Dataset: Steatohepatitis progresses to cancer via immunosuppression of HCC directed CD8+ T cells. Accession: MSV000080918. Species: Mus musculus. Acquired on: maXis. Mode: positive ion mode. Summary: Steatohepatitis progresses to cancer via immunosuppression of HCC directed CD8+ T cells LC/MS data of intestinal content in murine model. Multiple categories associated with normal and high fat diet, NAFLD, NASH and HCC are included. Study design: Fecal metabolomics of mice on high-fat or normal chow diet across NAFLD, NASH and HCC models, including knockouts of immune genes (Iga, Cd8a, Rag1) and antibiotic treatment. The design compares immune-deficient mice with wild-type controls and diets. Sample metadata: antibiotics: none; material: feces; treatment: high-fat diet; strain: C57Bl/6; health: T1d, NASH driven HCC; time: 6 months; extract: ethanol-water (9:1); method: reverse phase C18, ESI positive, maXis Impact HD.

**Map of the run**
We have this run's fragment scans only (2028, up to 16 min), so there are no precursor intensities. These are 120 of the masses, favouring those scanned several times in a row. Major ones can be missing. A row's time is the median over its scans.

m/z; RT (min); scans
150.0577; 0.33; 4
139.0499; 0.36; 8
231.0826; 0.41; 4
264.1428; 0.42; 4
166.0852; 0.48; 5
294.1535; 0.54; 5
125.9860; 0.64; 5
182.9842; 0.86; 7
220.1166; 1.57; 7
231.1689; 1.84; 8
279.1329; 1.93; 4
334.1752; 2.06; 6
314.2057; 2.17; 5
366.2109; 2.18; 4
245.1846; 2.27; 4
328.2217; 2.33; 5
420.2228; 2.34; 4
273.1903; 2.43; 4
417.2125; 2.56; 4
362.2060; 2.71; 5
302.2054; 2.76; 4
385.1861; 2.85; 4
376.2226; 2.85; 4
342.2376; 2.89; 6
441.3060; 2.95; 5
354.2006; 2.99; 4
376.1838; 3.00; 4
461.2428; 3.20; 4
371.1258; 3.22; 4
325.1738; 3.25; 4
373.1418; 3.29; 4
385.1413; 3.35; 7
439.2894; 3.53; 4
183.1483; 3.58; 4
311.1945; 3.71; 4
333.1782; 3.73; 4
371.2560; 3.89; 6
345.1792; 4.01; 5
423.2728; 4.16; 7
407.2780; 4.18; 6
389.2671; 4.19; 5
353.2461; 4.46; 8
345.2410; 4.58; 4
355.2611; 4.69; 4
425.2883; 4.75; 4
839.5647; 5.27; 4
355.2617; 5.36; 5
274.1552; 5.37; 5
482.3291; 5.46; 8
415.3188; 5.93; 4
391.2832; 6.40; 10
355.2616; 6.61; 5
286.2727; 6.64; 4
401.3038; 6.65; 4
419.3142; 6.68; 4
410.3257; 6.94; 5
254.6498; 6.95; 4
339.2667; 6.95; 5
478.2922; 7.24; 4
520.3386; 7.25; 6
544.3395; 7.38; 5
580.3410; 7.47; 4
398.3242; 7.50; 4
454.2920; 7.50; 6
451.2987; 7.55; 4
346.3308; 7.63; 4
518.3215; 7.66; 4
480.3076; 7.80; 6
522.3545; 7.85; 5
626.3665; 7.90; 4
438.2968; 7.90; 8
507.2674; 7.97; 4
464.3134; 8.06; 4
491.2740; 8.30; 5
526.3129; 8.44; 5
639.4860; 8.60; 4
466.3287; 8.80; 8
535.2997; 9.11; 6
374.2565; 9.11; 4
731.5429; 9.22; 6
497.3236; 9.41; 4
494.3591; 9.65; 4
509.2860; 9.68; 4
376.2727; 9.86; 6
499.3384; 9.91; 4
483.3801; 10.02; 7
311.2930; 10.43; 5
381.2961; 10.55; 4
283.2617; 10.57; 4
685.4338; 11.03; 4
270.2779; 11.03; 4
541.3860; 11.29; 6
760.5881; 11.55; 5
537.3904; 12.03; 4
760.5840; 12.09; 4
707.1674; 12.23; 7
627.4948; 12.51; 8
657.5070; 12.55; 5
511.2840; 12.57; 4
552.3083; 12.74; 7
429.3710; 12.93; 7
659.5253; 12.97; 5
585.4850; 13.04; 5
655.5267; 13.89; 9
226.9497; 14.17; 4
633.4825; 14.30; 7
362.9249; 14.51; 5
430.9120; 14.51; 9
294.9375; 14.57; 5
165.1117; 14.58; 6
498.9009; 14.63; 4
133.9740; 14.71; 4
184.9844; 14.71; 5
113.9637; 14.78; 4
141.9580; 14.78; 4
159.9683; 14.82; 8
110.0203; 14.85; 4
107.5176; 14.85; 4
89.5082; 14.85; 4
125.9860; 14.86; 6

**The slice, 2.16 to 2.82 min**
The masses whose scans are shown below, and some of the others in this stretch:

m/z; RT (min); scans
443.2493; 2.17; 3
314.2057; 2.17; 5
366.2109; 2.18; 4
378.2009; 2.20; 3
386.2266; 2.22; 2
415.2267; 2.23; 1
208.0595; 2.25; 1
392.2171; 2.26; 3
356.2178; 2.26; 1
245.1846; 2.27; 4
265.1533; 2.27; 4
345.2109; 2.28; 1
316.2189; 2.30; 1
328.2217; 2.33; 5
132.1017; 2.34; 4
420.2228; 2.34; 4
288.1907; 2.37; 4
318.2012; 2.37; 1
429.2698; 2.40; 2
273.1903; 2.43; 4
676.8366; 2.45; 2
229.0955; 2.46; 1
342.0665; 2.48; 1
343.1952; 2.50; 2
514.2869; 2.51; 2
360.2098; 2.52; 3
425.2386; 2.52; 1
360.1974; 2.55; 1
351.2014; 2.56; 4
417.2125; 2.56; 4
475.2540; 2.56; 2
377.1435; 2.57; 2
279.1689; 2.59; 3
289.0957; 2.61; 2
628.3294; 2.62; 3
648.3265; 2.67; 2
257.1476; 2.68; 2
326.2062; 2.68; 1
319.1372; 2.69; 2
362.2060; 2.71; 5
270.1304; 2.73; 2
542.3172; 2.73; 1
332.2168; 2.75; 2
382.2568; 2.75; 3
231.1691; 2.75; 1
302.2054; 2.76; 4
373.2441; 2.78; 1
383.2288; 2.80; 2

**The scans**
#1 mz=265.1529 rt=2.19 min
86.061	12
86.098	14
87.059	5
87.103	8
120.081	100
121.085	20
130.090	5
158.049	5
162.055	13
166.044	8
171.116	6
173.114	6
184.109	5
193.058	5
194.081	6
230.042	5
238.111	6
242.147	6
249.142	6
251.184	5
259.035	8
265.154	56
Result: Best ion formula, uncertain: C14H21N2O3+. Confidence 0.53. Likely class: Carboxylic acids and derivatives.
Peak assignments:
- m/z 86.061 C4H8NO+ (loss of C10H13NO2)
- m/z 86.098 C5H12N+ (loss of C9H9NO3)
- m/z 120.081 C8H10N+ (loss of C6H11NO3)
- m/z 162.055 C9H8NO2+ (loss of C5H13NO)
- m/z 171.116 C13H15+ (loss of CH6N2O3)
- m/z 194.081 C10H12NO3+ (loss of C4H9N)
- m/z 265.154 C14H21N2O3+ precursor
Structure candidates for C14H20N2O3 [M+H]+, most likely first:
- Phenylalanylvaline, CC(C)C(NC(=O)C(N)Cc1ccccc1)C(=O)O: 0.23
- other: 0.77

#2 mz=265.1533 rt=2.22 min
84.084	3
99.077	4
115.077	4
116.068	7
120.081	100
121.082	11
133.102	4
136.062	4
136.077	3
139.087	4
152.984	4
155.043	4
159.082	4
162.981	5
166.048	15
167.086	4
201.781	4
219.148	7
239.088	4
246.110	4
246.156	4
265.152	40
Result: Likely formula C14H20N2O3 ([M+H]+, ion C14H21N2O3+). Confidence 0.83. Likely class: Carboxylic acids and derivatives.
Peak assignments:
- m/z 120.081 C8H10N+ (loss of C6H11NO3)
- m/z 133.102 C10H13+ (loss of C4H8N2O3)
- m/z 219.148 C13H19N2O+ (loss of CH2O2)
- m/z 265.152 C14H21N2O3+ precursor
Structure candidates for C14H20N2O3 [M+H]+, most likely first:
- Phenylalanylvaline, CC(C)C(NC(=O)C(N)Cc1ccccc1)C(=O)O: 0.34
- other: 0.66

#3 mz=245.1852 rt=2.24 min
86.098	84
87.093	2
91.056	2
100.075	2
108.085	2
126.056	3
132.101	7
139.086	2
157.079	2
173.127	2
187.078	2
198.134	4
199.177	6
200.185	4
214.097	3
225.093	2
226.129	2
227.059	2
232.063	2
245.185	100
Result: The ion is C12H25N2O3+.

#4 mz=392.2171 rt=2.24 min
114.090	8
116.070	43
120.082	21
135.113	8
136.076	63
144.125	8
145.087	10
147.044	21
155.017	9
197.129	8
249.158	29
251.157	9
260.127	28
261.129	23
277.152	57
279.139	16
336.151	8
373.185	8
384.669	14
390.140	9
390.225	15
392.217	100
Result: Best ion formula, uncertain: C20H30N3O5+. A better scan would help confirm this. Confidence 0.83.
Peak assignments:
- m/z 114.090 C6H12NO+
- m/z 116.070 C5H10NO2+
- m/z 120.082 C8H10N+
- m/z 135.113 C5H15N2O2+
- m/z 136.076 C8H10NO+
- m/z 145.087 C7H13O3+
- m/z 147.044 C9H7O2+
- m/z 197.129 C10H17N2O2+ (loss of C10H13NO3)
- m/z 260.127 C15H18NO3+ (loss of C5H12N2O2)
- m/z 261.129 C19H17O+
- m/z 277.152 C15H21N2O3+ (loss of C5H9NO2)
- m/z 279.139 C19H19O2+
- m/z 392.217 C20H30N3O5+ precursor
Structure candidates for C20H29N3O5 [M+H]+, most likely first:
- Leu-Tyr-Pro, CC(C)CC(N)C(=O)NC(Cc1ccc(O)cc1)C(=O)N1CCCC1C(=O)O: 0.14
- Tyr-Leu-Pro, CC(C)CC(NC(=O)C(N)Cc1ccc(O)cc1)C(=O)N1CCCC1C(=O)O: 0.11
- Ile-Tyr-Pro, CCC(C)C(N)C(=O)NC(Cc1ccc(O)cc1)C(=O)N1CCCC1C(=O)O: 0.09
- Tyr-Ile-Pro, CCC(C)C(NC(=O)C(N)Cc1ccc(O)cc1)C(=O)N1CCCC1C(=O)O: 0.09
- other: 0.57

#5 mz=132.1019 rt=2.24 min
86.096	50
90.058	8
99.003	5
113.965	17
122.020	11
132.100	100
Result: Likely formula C6H13NO2 ([M+H]+, ion C6H14NO2+). Confidence 0.84. Likely class: Carboxylic acids and derivatives.
Peak assignments:
- m/z 86.096 C5H12N+ (loss of CH2O2)
- m/z 132.100 C6H14NO2+ precursor
Structure candidates for C6H13NO2 [M+H]+, most likely first:
- Isoleucine, CCC(C)C(N)C(=O)O: 0.13
- Leucine, CC(C)CC(N)C(=O)O: 0.05
- other: 0.82

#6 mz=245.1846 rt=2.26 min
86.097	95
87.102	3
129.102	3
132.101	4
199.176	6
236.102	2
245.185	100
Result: Likely formula C12H24N2O3 ([M+H]+, ion C12H25N2O3+). Confidence 0.89. Likely class: Carboxylic acids and derivatives. A better scan would help confirm this.
Peak assignments:
- m/z 86.097 C5H12N+ (loss of C7H13NO3)
- m/z 132.101 C6H14NO2+ (loss of C6H11NO)
- m/z 245.185 C12H25N2O3+ precursor
Structure candidates for C12H24N2O3 [M+H]+, most likely first:
- Leucylleucine, CC(C)CC(N)C(=O)NC(CC(C)C)C(=O)O: 0.18
- H-Leu-Ile-OH, CCC(C)C(NC(=O)C(N)CC(C)C)C(=O)O: 0.10
- H-Ile-Leu-OH, CCC(C)C(N)C(=O)NC(CC(C)C)C(=O)O: 0.06
- 2-(2-aminohexanoylamino)-4-methylpentanoic acid, CCCCC(N)C(=O)NC(CC(C)C)C(=O)O: 0.03
- other: 0.63

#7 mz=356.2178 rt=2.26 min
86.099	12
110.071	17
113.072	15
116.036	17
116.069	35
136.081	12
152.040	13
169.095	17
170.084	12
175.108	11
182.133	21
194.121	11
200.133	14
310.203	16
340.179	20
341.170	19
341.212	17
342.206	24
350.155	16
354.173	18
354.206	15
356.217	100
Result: Best ion formula, uncertain: C17H30N3O5+. A better scan would help confirm this.

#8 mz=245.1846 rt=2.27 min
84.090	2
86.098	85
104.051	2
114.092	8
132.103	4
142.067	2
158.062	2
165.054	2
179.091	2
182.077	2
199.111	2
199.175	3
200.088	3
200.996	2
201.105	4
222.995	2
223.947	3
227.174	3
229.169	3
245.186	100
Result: Likely formula C12H24N2O3 ([M+H]+, ion C12H25N2O3+). Confidence 0.86. Likely class: Carboxylic acids and derivatives. A better scan would help confirm this.
Peak assignments:
- m/z 86.098 C5H12N+ (loss of C7H13NO3)
- m/z 114.092 C6H12NO+ (loss of C6H13NO2)
- m/z 132.103 C6H14NO2+ (loss of C6H11NO)
- m/z 245.186 C12H25N2O3+ precursor
Structure candidates for C12H24N2O3 [M+H]+, most likely first:
- Leucylleucine, CC(C)CC(N)C(=O)NC(CC(C)C)C(=O)O: 0.23
- H-Leu-Ile-OH, CCC(C)C(NC(=O)C(N)CC(C)C)C(=O)O: 0.08
- H-Ile-Leu-OH, CCC(C)C(N)C(=O)NC(CC(C)C)C(=O)O: 0.03
- other: 0.66

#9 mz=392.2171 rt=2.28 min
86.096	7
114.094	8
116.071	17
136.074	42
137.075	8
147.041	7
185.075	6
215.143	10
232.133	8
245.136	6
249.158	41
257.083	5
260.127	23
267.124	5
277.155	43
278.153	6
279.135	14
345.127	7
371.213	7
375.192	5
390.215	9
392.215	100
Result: Best ion formula, uncertain: C20H30N3O5+. A better scan would help confirm this. Confidence 0.85.
Peak assignments:
- m/z 86.096 C5H12N+
- m/z 116.071 C5H10NO2+
- m/z 147.041 C4H7N2O4+
- m/z 215.143 C15H19O+ (loss of C5H11N3O4)
- m/z 232.133 C14H18NO2+ (loss of C6H12N2O3)
- m/z 245.136 C12H21O5+ (loss of C8H9N3)
- m/z 260.127 C15H18NO3+ (loss of C5H12N2O2)
- m/z 267.124 C14H19O5+ (loss of C6H11N3)
- m/z 277.155 C15H21N2O3+ (loss of C5H9NO2)
- m/z 278.153 C19H20NO+
- m/z 375.192 C20H27N2O5+ (loss of NH3)
- m/z 392.215 C20H30N3O5+ precursor
Structure candidates for C20H29N3O5 [M+H]+, most likely first:
- Leu-Tyr-Pro, CC(C)CC(N)C(=O)NC(Cc1ccc(O)cc1)C(=O)N1CCCC1C(=O)O: 0.14
- Tyr-Leu-Pro, CC(C)CC(NC(=O)C(N)Cc1ccc(O)cc1)C(=O)N1CCCC1C(=O)O: 0.11
- Ile-Tyr-Pro, CCC(C)C(N)C(=O)NC(Cc1ccc(O)cc1)C(=O)N1CCCC1C(=O)O: 0.09
- Tyr-Ile-Pro, CCC(C)C(NC(=O)C(N)Cc1ccc(O)cc1)C(=O)N1CCCC1C(=O)O: 0.09
- other: 0.57

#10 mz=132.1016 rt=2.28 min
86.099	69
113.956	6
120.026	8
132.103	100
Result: The ion is C6H14NO2+.

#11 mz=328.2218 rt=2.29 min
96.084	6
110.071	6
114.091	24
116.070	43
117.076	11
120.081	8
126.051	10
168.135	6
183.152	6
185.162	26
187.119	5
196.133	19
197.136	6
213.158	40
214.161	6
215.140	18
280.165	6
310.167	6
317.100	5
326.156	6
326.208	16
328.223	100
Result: Likely formula C16H29N3O4 ([M+H]+, ion C16H30N3O4+). A better scan would help confirm this. Confidence 0.92.
Peak assignments:
- m/z 110.071 C5H8N3+
- m/z 114.091 C6H12NO+
- m/z 116.070 C5H10NO2+
- m/z 120.081 C8H10N+
- m/z 196.133 C11H18NO2+ (loss of C5H12N2O2)
- m/z 213.158 C11H21N2O2+ (loss of C5H9NO2)
- m/z 215.140 C10H19N2O3+ (loss of C6H11NO)
- m/z 280.165 C14H22N3O3+
- m/z 328.223 C16H30N3O4+ precursor
Structure candidates for C16H29N3O4 [M+H]+, most likely first:
- Ile-Val-Pro, CCC(C)C(N)C(=O)NC(C(=O)N1CCCC1C(=O)O)C(C)C: 0.06
- Leu-Val-Pro, CC(C)CC(N)C(=O)NC(C(=O)N1CCCC1C(=O)O)C(C)C: 0.05
- Val-Leu-Pro, CC(C)CC(NC(=O)C(N)C(C)C)C(=O)N1CCCC1C(=O)O: 0.03
- other: 0.86

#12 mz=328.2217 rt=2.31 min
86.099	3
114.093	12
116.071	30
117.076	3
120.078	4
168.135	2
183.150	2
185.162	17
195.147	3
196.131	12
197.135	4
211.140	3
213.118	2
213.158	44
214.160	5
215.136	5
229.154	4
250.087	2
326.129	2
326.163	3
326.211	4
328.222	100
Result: [M+H]+ of C16H29N3O4; a weak lead is Ile-Val-Pro, CCC(C)C(N)C(=O)NC(C(=O)N1CCCC1C(=O)O)C(C)C or something close to it. Confidence 0.50.
Peak assignments:
- m/z 114.093 C6H12NO+
- m/z 116.071 C5H10NO2+
- m/z 183.150 C10H19N2O+ (loss of C6H11NO3)
- m/z 196.131 C6H18N3O4+ (loss of C10H12)
- m/z 213.158 C11H21N2O2+ (loss of C5H9NO2)
- m/z 229.154 C11H21N2O3+ (loss of C5H9NO)
- m/z 328.222 C16H30N3O4+ precursor
Structure candidates for C16H29N3O4 [M+H]+, most likely first:
- Leu-Val-Pro, CC(C)CC(N)C(=O)NC(C(=O)N1CCCC1C(=O)O)C(C)C: 0.06
- Ile-Val-Pro, CCC(C)C(N)C(=O)NC(C(=O)N1CCCC1C(=O)O)C(C)C: 0.06
- other: 0.88

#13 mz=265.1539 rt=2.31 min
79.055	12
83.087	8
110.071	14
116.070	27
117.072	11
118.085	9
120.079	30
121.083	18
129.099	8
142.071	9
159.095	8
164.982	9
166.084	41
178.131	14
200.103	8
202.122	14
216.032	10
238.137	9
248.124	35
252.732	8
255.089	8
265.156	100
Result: Best ion formula, uncertain: C14H21N2O3+. A better scan would help confirm this.

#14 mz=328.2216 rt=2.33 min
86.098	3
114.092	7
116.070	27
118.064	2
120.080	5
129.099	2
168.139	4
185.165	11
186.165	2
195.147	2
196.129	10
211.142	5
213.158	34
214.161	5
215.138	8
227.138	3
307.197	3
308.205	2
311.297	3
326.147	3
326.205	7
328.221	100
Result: [M+H]+ of C16H29N3O4; a weak lead is Ile-Val-Pro, CCC(C)C(N)C(=O)NC(C(=O)N1CCCC1C(=O)O)C(C)C or something close to it. Confidence 0.50.
Peak assignments:
- m/z 86.098 C5H12N+
- m/z 114.092 C6H12NO+
- m/z 116.070 C5H10NO2+
- m/z 118.064 C8H8N+
- m/z 120.080 C8H10N+
- m/z 168.139 C10H18NO+ (loss of C6H12N2O3)
- m/z 185.165 C10H21N2O+ (loss of C6H9NO3)
- m/z 195.147 C11H19N2O+ (loss of C5H11NO3)
- m/z 196.129 C6H18N3O4+ (loss of C10H12)
- m/z 211.142 C11H19N2O2+ (loss of C5H11NO2)
- m/z 213.158 C11H21N2O2+ (loss of C5H9NO2)
- m/z 215.138 C10H19N2O3+ (loss of C6H11NO)
- m/z 227.138 C11H19N2O3+ (loss of C5H11NO)
- m/z 328.221 C16H30N3O4+ precursor
Structure candidates for C16H29N3O4 [M+H]+, most likely first:
- Leu-Val-Pro, CC(C)CC(N)C(=O)NC(C(=O)N1CCCC1C(=O)O)C(C)C: 0.06
- Ile-Val-Pro, CCC(C)C(N)C(=O)NC(C(=O)N1CCCC1C(=O)O)C(C)C: 0.06
- other: 0.88

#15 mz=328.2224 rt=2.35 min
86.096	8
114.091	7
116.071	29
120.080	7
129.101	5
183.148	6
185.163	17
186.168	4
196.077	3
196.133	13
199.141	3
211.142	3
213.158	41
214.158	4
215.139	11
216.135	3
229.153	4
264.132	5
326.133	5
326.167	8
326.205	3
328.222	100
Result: Likely formula C16H29N3O4 ([M+H]+, ion C16H30N3O4+). Confidence 0.95.
Peak assignments:
- m/z 86.096 C5H12N+
- m/z 114.091 C6H12NO+
- m/z 116.071 C5H10NO2+
- m/z 120.080 C8H10N+
- m/z 129.101 C6H13N2O+ (loss of C10H17NO3)
- m/z 183.148 C10H19N2O+ (loss of C6H11NO3)
- m/z 185.163 C10H21N2O+ (loss of C6H9NO3)
- m/z 196.133 C11H18NO2+ (loss of C5H12N2O2)
- m/z 213.158 C11H21N2O2+ (loss of C5H9NO2)
- m/z 215.139 C10H19N2O3+ (loss of C6H11NO)
- m/z 216.135 C9H18N3O3+ (loss of C7H12O)
- m/z 229.153 C11H21N2O3+ (loss of C5H9NO)
- m/z 328.222 C16H30N3O4+ precursor
Structure candidates for C16H29N3O4 [M+H]+, most likely first:
- Leu-Val-Pro, CC(C)CC(N)C(=O)NC(C(=O)N1CCCC1C(=O)O)C(C)C: 0.06
- Ile-Val-Pro, CCC(C)C(N)C(=O)NC(C(=O)N1CCCC1C(=O)O)C(C)C: 0.06
- other: 0.88

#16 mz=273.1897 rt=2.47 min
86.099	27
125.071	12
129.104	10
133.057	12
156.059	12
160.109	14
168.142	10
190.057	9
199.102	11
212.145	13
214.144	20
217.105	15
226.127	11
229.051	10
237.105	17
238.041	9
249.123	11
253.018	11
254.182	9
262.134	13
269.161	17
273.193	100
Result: Best ion formula, uncertain: C12H25N4O3+. A better scan would help confirm this.

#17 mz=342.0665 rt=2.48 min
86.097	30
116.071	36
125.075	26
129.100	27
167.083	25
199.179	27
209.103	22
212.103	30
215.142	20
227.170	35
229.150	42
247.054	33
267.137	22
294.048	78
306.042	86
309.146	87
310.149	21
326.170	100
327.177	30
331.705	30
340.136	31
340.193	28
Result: By mass alone: 116.071 C5H10NO2+, 86.097 C5H12N+.

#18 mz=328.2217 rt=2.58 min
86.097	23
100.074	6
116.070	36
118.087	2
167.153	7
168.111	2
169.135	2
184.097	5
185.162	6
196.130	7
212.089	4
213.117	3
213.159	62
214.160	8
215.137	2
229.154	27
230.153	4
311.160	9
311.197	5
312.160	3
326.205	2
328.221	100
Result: Likely formula C16H29N3O4 ([M+H]+, ion C16H30N3O4+). Confidence 0.95. Likely class: Carboxylic acids and derivatives.
Peak assignments:
- m/z 86.097 C5H12N+
- m/z 100.074 C5H10NO+
- m/z 116.070 C5H10NO2+
- m/z 167.153 C10H19N2+ (loss of C6H11NO4)
- m/z 184.097 C9H14NO3+ (loss of C7H16N2O)
- m/z 196.130 C6H18N3O4+ (loss of C10H12)
- m/z 212.089 C10H14NO4+ (loss of C6H16N2)
- m/z 213.159 C11H21N2O2+ (loss of C5H9NO2)
- m/z 229.154 C11H21N2O3+ (loss of C5H9NO)
- m/z 230.153 C15H20NO+
- m/z 311.197 C16H27N2O4+ (loss of NH3)
- m/z 328.221 C16H30N3O4+ precursor
Structure candidates for C16H29N3O4 [M+H]+, most likely first:
- Val-Leu-Pro, CC(C)CC(NC(=O)C(N)C(C)C)C(=O)N1CCCC1C(=O)O: 0.15
- Val-Ile-Pro, CCC(C)C(NC(=O)C(N)C(C)C)C(=O)N1CCCC1C(=O)O: 0.10
- Ile-Val-Pro, CCC(C)C(N)C(=O)NC(C(=O)N1CCCC1C(=O)O)C(C)C: 0.05
- Leu-Val-Pro, CC(C)CC(N)C(=O)NC(C(=O)N1CCCC1C(=O)O)C(C)C: 0.05
- other: 0.65

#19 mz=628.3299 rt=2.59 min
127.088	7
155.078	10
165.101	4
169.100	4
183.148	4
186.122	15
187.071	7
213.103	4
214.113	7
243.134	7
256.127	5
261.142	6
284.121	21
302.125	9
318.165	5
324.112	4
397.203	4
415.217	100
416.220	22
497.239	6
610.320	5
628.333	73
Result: Likely formula C27H45N7O10 ([M+H]+, ion C27H46N7O10+). Confidence 0.93.
Peak assignments:
- m/z 127.088 C6H11N2O+
- m/z 169.100 C13H13+
- m/z 183.148 C10H19N2O+
- m/z 186.122 C8H16N3O2+
- m/z 213.103 C13H13N2O+
- m/z 261.142 C11H21N2O5+
- m/z 610.320 C27H44N7O9+ (loss of H2O)
- m/z 628.333 C27H46N7O10+ precursor
Structure candidates for C27H45N7O10 [M+H]+, most likely first:
- CCC(C)C(NC(=O)C(CCC(=O)O)NC(=O)CNC(=O)C1CCCN1C(=O)C(NC(=O)C(N)CC(N)=O)C(C)C)C(=O)O (in silico): 0.08
- CC(C)CC(NC(=O)C(CCC(=O)O)NC(=O)CNC(=O)C1CCCN1C(=O)C(NC(=O)C(N)CC(N)=O)C(C)C)C(=O)O (in silico): 0.03
- other: 0.89

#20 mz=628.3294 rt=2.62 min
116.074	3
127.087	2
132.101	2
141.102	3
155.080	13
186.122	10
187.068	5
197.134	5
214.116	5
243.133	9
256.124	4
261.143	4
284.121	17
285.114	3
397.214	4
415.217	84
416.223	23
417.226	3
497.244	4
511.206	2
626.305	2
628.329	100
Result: Likely formula C27H45N7O10 ([M+H]+, ion C27H46N7O10+). Confidence 0.96.
Peak assignments:
- m/z 141.102 C7H13N2O+
- m/z 256.124 C6H18N5O6+
- m/z 397.214 C16H33N2O9+
- m/z 628.329 C27H46N7O10+ precursor
Structure candidates for C27H45N7O10 [M+H]+, most likely first:
- CCC(C)C(NC(=O)C(CCC(=O)O)NC(=O)CNC(=O)C1CCCN1C(=O)C(NC(=O)C(N)CC(N)=O)C(C)C)C(=O)O (in silico): 0.08
- CC(C)CC(NC(=O)C(CCC(=O)O)NC(=O)CNC(=O)C1CCCN1C(=O)C(NC(=O)C(N)CC(N)=O)C(C)C)C(=O)O (in silico): 0.03
- other: 0.89

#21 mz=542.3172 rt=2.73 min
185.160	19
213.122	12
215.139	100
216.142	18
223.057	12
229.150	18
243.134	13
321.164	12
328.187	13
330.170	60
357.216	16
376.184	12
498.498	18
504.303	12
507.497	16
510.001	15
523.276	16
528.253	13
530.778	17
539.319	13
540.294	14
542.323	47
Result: The ion is C22H49NNaO12+. This ion alone may not settle the call.

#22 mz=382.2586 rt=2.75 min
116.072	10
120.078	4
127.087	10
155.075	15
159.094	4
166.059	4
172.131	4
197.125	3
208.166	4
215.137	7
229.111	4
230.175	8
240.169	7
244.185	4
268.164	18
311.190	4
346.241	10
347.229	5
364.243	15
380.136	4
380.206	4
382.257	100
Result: By mass alone: 116.072 C5H10NO2+.

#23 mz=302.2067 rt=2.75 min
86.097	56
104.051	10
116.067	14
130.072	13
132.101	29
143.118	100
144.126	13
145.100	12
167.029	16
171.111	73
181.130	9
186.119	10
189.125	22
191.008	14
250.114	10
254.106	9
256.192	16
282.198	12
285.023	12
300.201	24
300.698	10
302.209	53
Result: Likely formula C14H27N3O4 ([M+H]+, ion C14H28N3O4+). A better scan would help confirm this. Confidence 0.93.
Peak assignments:
- m/z 86.097 C5H12N+
- m/z 132.101 C6H14NO2+ (loss of C8H14N2O2)
- m/z 143.118 C7H15N2O+ (loss of C7H13NO3)
- m/z 145.100 C11H13+
- m/z 171.111 C8H15N2O2+ (loss of C6H13NO2)
- m/z 189.125 C8H17N2O3+ (loss of C6H11NO)
- m/z 302.209 C14H28N3O4+ precursor
Structure candidates for C14H27N3O4 [M+H]+, most likely first:
- Gly-Leu-Ile, CCC(C)C(NC(=O)C(CC(C)C)NC(=O)CN)C(=O)O: 0.06
- Gly-Leu-Leu, CC(C)CC(NC(=O)C(CC(C)C)NC(=O)CN)C(=O)O: 0.05
- CC(C)CC(N)C(=O)NCC(=O)NC(CC(C)C)C(=O)O: 0.04
- Gly-Ile-Leu, CCC(C)C(NC(=O)CN)C(=O)NC(CC(C)C)C(=O)O: 0.04
- Gly-Ile-Ile, CCC(C)C(NC(=O)C(NC(=O)CN)C(C)CC)C(=O)O: 0.04
- other: 0.77

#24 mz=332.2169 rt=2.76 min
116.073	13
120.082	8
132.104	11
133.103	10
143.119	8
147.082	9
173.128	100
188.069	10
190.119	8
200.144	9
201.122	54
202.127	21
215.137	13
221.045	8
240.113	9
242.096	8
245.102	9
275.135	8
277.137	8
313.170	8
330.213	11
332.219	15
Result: The ion is C15H30N3O5+. A better scan would help confirm this. Confidence 0.90.
Peak assignments:
- m/z 120.082 C8H10N+
- m/z 132.104 C6H14NO2+
- m/z 143.119 C7H15N2O+ (loss of C8H15NO4)
- m/z 147.082 C10H11O+
- m/z 173.128 C8H17N2O2+ (loss of C7H13NO3)
- m/z 190.119 C7H16N3O3+ (loss of C8H14O2)
- m/z 200.144 C14H18N+
- m/z 201.122 C9H17N2O3+ (loss of C6H13NO2)
- m/z 215.137 C10H19N2O3+ (loss of C5H11NO2)
- m/z 332.219 C15H30N3O5+ precursor
Structure candidates for C15H29N3O5 [M+H]+, most likely first:
- Ser-Leu-Leu, CC(C)CC(NC(=O)C(CC(C)C)NC(=O)C(N)CO)C(=O)O: 0.16
- Ser-Ile-Ile, CCC(C)C(NC(=O)C(NC(=O)C(N)CO)C(C)CC)C(=O)O: 0.13
- Ser-Ile-Leu, CCC(C)C(NC(=O)C(N)CO)C(=O)NC(CC(C)C)C(=O)O: 0.09
- Ser-Leu-Ile, CCC(C)C(NC(=O)C(CC(C)C)NC(=O)C(N)CO)C(=O)O: 0.07
- other: 0.55

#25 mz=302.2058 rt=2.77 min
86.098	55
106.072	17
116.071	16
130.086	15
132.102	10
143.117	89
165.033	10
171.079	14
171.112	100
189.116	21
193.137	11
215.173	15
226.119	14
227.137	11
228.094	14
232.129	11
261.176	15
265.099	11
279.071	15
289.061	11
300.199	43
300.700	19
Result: By mass alone: 116.071 C5H10NO2+, 86.098 C5H12N+. Candidate ion formulas, none certain: C14H28N3O4+ 0.17.

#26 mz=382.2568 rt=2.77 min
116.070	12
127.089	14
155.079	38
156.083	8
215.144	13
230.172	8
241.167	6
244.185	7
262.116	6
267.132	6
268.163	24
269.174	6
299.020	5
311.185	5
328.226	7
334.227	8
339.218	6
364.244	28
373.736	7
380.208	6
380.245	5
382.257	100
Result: Mass differences fit H2O to 364.244, 3 H2O to 328.226. By mass alone: 116.070 C5H10NO2+.

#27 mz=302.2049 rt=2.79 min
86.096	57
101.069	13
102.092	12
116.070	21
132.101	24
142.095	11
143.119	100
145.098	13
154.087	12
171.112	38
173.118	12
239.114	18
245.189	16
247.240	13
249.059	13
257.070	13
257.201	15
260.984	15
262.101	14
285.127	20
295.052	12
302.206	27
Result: Likely formula C14H27N3O4 ([M+H]+, ion C14H28N3O4+). A better scan would help confirm this. Confidence 0.87.
Peak assignments:
- m/z 86.096 C5H12N+
- m/z 102.092 C5H12NO+
- m/z 116.070 C5H10NO2+ (loss of C9H18N2O2)
- m/z 132.101 C6H14NO2+ (loss of C8H14N2O2)
- m/z 143.119 C7H15N2O+ (loss of C7H13NO3)
- m/z 145.098 C6H13N2O2+ (loss of C8H15NO2)
- m/z 154.087 C8H12NO2+ (loss of C6H16N2O2)
- m/z 171.112 C8H15N2O2+ (loss of C6H13NO2)
- m/z 302.206 C14H28N3O4+ precursor
Structure candidates for C14H27N3O4 [M+H]+, most likely first:
- Gly-Leu-Ile, CCC(C)C(NC(=O)C(CC(C)C)NC(=O)CN)C(=O)O: 0.06
- Gly-Leu-Leu, CC(C)CC(NC(=O)C(CC(C)C)NC(=O)CN)C(=O)O: 0.04
- CC(C)CC(N)C(=O)NCC(=O)NC(CC(C)C)C(=O)O: 0.04
- Gly-Ile-Leu, CCC(C)C(NC(=O)CN)C(=O)NC(CC(C)C)C(=O)O: 0.03
- Gly-Ile-Ile, CCC(C)C(NC(=O)C(NC(=O)CN)C(C)CC)C(=O)O: 0.03
- other: 0.80

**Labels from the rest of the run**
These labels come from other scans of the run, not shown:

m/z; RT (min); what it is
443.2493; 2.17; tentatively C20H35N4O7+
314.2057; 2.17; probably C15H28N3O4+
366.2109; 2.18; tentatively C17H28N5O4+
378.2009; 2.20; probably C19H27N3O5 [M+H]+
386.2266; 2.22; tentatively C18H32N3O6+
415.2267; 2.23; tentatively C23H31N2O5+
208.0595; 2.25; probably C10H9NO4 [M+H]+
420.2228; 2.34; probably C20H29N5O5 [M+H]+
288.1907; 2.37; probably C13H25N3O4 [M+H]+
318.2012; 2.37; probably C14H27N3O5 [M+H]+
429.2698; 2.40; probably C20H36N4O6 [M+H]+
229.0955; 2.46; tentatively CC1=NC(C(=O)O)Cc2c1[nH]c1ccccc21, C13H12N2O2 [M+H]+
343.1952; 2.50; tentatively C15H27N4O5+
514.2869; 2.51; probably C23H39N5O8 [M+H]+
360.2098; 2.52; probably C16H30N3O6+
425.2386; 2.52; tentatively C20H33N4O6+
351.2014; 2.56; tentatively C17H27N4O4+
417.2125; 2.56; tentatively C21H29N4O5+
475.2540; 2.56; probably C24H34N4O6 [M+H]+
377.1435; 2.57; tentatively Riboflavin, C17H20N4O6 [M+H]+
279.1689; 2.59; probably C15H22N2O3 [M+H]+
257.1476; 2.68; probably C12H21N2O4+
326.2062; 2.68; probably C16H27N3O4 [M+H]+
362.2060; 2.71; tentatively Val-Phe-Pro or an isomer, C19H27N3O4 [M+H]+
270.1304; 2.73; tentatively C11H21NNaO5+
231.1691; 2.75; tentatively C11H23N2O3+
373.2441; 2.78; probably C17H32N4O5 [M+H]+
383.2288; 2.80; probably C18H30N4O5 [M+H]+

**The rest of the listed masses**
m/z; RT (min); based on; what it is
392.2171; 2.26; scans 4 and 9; tentatively C20H30N3O5+
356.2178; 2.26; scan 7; tentatively C17H30N3O5+
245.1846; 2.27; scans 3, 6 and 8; probably C12H24N2O3 [M+H]+
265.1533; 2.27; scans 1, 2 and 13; probably C14H20N2O3 [M+H]+
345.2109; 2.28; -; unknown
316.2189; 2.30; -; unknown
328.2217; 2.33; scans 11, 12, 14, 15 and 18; tentatively Ile-Val-Pro or an isomer, C16H29N3O4 [M+H]+
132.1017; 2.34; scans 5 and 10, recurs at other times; probably C6H13NO2 [M+H]+ (perhaps background, or a peak's tail)
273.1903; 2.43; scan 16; tentatively C12H25N4O3+
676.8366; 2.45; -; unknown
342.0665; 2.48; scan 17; unknown
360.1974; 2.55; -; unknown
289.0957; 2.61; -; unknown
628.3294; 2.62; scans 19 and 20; probably C27H45N7O10 [M+H]+
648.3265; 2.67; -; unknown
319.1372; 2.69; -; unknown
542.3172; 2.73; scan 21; probably C22H49NNaO12+
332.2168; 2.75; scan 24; probably C15H30N3O5+
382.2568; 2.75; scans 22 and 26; unknown
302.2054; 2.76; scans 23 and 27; probably C14H27N3O4 [M+H]+